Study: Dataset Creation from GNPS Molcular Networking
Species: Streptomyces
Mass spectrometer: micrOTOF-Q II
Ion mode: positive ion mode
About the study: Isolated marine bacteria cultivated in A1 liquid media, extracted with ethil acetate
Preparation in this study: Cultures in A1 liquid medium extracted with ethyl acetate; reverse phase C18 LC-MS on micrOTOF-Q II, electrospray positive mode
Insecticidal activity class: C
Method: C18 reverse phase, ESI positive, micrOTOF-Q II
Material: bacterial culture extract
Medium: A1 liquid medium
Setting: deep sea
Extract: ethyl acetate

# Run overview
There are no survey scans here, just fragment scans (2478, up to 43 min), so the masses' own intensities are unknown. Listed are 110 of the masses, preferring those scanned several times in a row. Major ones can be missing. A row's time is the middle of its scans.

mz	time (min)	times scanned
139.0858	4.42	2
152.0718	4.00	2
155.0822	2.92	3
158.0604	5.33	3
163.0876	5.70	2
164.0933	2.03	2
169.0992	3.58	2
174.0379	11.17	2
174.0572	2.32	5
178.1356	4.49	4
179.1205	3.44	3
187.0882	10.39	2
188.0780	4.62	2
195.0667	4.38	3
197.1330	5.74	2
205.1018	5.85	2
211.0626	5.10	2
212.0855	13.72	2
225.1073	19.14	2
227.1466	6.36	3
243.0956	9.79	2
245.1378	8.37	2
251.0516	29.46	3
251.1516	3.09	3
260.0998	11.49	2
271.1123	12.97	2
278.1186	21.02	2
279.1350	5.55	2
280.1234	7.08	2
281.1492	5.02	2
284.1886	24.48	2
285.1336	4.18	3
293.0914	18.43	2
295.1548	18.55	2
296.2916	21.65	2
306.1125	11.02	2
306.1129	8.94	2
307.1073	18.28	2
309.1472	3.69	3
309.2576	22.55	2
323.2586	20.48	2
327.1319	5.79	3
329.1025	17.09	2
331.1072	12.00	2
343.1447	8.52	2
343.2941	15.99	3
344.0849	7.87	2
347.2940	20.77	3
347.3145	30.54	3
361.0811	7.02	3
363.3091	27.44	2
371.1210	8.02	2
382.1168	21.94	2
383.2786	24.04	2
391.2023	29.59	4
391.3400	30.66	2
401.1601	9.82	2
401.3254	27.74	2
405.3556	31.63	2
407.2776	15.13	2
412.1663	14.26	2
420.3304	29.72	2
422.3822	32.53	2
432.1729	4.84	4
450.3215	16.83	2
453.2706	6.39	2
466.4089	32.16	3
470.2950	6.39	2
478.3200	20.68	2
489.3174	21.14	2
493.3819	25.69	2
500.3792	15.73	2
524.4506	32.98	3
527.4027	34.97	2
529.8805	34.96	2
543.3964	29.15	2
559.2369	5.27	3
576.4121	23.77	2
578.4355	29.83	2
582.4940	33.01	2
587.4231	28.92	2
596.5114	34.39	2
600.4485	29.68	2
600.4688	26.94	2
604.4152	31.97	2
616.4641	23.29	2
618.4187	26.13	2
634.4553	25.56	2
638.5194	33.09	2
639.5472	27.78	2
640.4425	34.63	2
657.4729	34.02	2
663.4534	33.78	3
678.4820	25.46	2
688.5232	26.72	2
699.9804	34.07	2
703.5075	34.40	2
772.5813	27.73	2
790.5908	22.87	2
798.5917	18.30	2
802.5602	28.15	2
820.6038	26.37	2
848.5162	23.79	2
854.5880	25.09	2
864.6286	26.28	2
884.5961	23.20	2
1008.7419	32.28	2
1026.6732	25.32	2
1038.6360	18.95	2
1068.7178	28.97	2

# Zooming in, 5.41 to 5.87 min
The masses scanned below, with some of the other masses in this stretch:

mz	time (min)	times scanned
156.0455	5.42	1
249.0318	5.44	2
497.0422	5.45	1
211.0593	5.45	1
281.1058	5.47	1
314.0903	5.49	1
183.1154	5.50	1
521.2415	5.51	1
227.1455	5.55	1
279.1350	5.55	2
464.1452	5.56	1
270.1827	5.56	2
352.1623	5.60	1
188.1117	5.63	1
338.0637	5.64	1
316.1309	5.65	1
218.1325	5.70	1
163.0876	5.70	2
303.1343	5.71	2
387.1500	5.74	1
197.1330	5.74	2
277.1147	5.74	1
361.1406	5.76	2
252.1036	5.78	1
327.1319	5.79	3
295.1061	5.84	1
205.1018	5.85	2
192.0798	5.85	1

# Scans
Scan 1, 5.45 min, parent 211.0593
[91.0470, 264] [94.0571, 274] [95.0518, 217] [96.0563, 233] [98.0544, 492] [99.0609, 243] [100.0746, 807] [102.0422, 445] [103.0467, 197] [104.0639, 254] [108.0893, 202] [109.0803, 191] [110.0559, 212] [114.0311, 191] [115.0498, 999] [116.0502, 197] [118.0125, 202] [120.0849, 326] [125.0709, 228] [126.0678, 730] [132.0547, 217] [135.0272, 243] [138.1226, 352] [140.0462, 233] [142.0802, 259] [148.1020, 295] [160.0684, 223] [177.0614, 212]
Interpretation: Unknown.

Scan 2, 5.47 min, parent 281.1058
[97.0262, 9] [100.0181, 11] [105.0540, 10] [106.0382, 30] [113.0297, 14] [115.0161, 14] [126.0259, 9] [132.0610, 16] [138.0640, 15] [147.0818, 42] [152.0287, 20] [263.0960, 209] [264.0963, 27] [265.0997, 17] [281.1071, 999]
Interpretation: Candidate ion formulas, none certain: C12H17N4O2S+ 0.13.

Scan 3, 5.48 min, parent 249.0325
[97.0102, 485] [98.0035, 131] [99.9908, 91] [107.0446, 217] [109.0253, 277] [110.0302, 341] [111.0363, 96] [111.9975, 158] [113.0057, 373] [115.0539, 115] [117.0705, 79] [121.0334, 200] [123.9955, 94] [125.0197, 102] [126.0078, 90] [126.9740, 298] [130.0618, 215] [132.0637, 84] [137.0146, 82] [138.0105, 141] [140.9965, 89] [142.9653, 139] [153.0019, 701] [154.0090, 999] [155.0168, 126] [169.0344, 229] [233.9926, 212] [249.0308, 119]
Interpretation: Small ions: 117.0705 C9H9+, 115.0539 C9H7+.

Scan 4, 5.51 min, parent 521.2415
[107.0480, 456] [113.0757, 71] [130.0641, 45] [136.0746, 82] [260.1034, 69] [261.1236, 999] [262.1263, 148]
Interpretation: Composition C28H33N4O6+; not identified further. Class: Carboxylic acids and derivatives.
Peak formulas, by exact mass:
  261.1236 C14H17N2O3+
  136.0746 C8H10NO+
  130.0641 C9H8N+
  107.0480 C7H7O+

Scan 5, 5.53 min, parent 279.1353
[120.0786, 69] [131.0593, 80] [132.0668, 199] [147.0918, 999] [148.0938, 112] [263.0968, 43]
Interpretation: Ion formula probably C15H15N6+.
Peak formulas, by exact mass:
  147.0918 C9H11N2+ loss of C6H4N4
  132.0668 C8H8N2+•
  131.0593 C8H7N2+ loss of C7H8N4

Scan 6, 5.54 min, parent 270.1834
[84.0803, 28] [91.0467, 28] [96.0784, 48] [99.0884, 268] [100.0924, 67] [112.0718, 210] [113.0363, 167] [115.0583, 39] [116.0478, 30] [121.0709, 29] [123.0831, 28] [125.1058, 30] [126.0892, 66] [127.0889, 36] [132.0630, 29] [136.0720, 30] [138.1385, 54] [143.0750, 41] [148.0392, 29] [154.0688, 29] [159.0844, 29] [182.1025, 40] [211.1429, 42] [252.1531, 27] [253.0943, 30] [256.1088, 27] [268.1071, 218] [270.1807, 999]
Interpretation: Small ions: 84.0803 C5H10N+.

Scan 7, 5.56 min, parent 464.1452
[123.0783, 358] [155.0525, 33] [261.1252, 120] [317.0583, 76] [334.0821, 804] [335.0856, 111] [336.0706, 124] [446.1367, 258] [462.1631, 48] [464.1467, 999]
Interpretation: Candidate ion formulas, none certain: C19H27N3NaO7S+ 0.19.

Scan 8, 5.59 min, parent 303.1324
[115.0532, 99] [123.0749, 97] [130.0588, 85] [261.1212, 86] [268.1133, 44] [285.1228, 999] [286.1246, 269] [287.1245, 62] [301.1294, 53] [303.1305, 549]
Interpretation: Candidate ion formulas, none certain: C16H19N2O4+ 0.51. If right, neutral C16H18N2O4, [M+H]+. Under C16H19N2O4+: assigned product ions: 285.1228 C16H17N2O3+, 261.1212 C14H17N2O3+, 123.0749 C3H11N2O3+, 115.0532 C9H7+.

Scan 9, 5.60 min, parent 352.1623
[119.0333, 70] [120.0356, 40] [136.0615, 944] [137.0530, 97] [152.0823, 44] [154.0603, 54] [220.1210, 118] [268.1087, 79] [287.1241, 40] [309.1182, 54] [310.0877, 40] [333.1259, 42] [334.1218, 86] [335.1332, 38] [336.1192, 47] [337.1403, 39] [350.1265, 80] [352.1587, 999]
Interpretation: Ion formula probably C15H22N5O5+. Class: Purine nucleosides.
Peak formulas, by exact mass:
  352.1587 precursor
  335.1332 C15H19N4O5+ loss of NH3
  309.1182 C13H17N4O5+ loss of C2H5N
  220.1210 C12H16N2O2+•
  154.0603 C6H8N3O2+ loss of C9H14N2O3
  136.0615 C5H6N5+
  119.0333 C4H7O4+

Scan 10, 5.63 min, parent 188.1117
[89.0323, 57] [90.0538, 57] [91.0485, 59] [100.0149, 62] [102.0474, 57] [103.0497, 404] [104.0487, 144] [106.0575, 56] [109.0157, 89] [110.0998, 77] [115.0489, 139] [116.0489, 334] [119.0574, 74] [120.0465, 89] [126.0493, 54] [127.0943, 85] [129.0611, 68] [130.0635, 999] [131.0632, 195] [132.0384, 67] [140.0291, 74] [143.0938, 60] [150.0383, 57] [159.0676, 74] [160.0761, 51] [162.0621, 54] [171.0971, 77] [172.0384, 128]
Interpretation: Small ions: 115.0489 C4H7N2O2+.

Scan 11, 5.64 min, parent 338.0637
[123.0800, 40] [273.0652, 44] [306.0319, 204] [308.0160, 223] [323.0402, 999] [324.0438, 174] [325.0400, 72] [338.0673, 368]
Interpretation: Ion formula probably C16H13NNaO6+.
Peak formulas, by exact mass:
  323.0402 C15H10NNaO6+•

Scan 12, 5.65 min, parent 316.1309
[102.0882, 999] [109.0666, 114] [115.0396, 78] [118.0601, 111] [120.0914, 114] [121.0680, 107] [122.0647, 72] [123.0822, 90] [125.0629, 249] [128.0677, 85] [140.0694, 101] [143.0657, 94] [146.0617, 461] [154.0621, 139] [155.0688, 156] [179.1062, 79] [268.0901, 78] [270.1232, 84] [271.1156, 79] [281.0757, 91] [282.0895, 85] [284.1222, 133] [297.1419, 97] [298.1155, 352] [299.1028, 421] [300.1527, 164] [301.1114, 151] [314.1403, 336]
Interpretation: Neutral losses: NH3 to 299.1028.

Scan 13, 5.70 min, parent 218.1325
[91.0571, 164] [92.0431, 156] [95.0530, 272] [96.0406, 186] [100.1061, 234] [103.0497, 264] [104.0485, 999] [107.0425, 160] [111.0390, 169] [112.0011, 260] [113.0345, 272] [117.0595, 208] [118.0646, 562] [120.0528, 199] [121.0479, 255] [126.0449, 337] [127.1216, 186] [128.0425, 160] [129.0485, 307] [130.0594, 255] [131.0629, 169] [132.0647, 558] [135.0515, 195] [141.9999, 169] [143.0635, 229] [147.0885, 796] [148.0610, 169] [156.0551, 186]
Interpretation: Small ions: 127.1216 C7H15N2+.

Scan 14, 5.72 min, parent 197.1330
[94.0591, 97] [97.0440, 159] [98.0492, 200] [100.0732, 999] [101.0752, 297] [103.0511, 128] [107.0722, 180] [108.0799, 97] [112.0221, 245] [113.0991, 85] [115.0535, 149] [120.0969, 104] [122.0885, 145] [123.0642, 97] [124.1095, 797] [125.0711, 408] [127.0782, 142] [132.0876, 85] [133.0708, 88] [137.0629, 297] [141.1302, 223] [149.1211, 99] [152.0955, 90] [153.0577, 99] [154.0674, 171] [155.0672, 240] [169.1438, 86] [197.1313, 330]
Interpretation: Small ions: 115.0535 C9H7+.

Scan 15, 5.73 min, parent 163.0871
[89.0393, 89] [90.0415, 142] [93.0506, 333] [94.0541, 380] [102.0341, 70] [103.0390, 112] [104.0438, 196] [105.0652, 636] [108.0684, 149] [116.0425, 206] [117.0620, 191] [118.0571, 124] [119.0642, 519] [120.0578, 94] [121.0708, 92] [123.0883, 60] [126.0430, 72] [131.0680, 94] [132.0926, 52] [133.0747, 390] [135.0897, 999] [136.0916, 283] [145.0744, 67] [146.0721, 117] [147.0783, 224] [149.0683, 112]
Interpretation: Ion formula probably C9H11N2O+. Some main peaks are unassigned, so the spectrum may be mixed.

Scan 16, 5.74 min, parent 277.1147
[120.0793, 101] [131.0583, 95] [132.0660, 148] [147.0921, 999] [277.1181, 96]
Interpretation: Candidate ion formulas, none certain: C9H17N4O6+ 0.10.

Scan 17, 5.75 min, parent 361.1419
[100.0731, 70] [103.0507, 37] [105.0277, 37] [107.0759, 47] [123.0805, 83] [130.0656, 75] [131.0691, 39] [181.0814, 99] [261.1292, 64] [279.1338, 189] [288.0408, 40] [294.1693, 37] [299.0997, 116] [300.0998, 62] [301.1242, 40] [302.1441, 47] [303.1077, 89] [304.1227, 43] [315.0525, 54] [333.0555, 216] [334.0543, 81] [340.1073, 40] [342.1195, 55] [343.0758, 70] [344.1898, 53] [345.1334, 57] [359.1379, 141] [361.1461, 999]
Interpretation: Small ions: 130.0656 C9H8N+, 123.0805 C8H11O+. Possible markers: 130.0656 (indole methylene).

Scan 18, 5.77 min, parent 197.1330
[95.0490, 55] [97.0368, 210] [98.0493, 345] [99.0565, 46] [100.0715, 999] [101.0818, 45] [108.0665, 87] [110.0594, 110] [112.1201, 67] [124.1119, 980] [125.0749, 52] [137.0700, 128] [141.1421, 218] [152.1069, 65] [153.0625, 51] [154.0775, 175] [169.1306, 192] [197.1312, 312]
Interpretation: Not annotated.

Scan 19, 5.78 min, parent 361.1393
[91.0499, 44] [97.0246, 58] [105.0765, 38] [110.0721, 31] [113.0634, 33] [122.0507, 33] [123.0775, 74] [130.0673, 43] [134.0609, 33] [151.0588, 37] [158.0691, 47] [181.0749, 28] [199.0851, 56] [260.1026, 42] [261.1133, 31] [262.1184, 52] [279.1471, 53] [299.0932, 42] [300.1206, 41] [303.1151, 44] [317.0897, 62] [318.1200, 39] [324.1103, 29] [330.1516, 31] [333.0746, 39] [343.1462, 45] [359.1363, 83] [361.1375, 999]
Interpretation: Neutral losses: C6H10O5 to 199.0851, C6H12O6 to 181.0749.

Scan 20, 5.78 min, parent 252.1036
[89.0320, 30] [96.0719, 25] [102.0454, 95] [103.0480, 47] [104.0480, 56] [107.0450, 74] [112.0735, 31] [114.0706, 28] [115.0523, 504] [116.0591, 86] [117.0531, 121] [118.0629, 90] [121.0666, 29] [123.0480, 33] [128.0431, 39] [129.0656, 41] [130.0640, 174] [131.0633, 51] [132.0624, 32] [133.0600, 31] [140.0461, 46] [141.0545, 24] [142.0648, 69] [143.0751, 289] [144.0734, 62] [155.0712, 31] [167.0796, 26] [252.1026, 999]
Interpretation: Small ions: 130.0640 C9H8N+. Possible markers: 130.0640 (indole methylene).

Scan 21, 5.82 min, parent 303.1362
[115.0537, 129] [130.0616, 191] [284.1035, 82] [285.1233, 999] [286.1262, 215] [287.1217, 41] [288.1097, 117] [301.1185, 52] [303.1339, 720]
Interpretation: Neutral losses: H2O to 285.1233. Small ions: 115.0537 C9H7+.

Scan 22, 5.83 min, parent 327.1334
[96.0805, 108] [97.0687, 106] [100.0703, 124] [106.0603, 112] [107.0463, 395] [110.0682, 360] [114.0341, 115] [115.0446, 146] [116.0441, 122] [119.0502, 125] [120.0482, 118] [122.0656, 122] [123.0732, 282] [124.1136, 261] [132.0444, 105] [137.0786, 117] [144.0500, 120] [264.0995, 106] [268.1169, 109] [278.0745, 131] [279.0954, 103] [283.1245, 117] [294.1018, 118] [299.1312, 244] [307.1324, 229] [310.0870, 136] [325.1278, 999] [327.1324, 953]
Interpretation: Small ions: 96.0805 C6H10N+.

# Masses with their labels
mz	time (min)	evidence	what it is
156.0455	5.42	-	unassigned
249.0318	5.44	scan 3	unassigned
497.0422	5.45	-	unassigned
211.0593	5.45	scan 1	unassigned
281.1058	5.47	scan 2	unassigned
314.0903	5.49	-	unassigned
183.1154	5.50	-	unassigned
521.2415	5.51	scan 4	C28H33N4O6+
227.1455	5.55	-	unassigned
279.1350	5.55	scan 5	tentatively C15H15N6+
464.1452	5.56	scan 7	unassigned
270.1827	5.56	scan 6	unassigned
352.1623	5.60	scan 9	tentatively C15H22N5O5+
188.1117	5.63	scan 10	unassigned
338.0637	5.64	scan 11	tentatively C16H13NNaO6+
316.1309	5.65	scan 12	unassigned
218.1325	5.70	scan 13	unassigned
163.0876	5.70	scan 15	tentatively C9H11N2O+ (the spectrum may be mixed)
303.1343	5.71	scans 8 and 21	unassigned
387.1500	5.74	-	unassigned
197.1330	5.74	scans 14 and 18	unassigned
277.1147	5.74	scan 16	unassigned
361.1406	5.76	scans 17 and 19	unassigned
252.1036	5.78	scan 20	unassigned
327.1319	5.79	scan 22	unassigned
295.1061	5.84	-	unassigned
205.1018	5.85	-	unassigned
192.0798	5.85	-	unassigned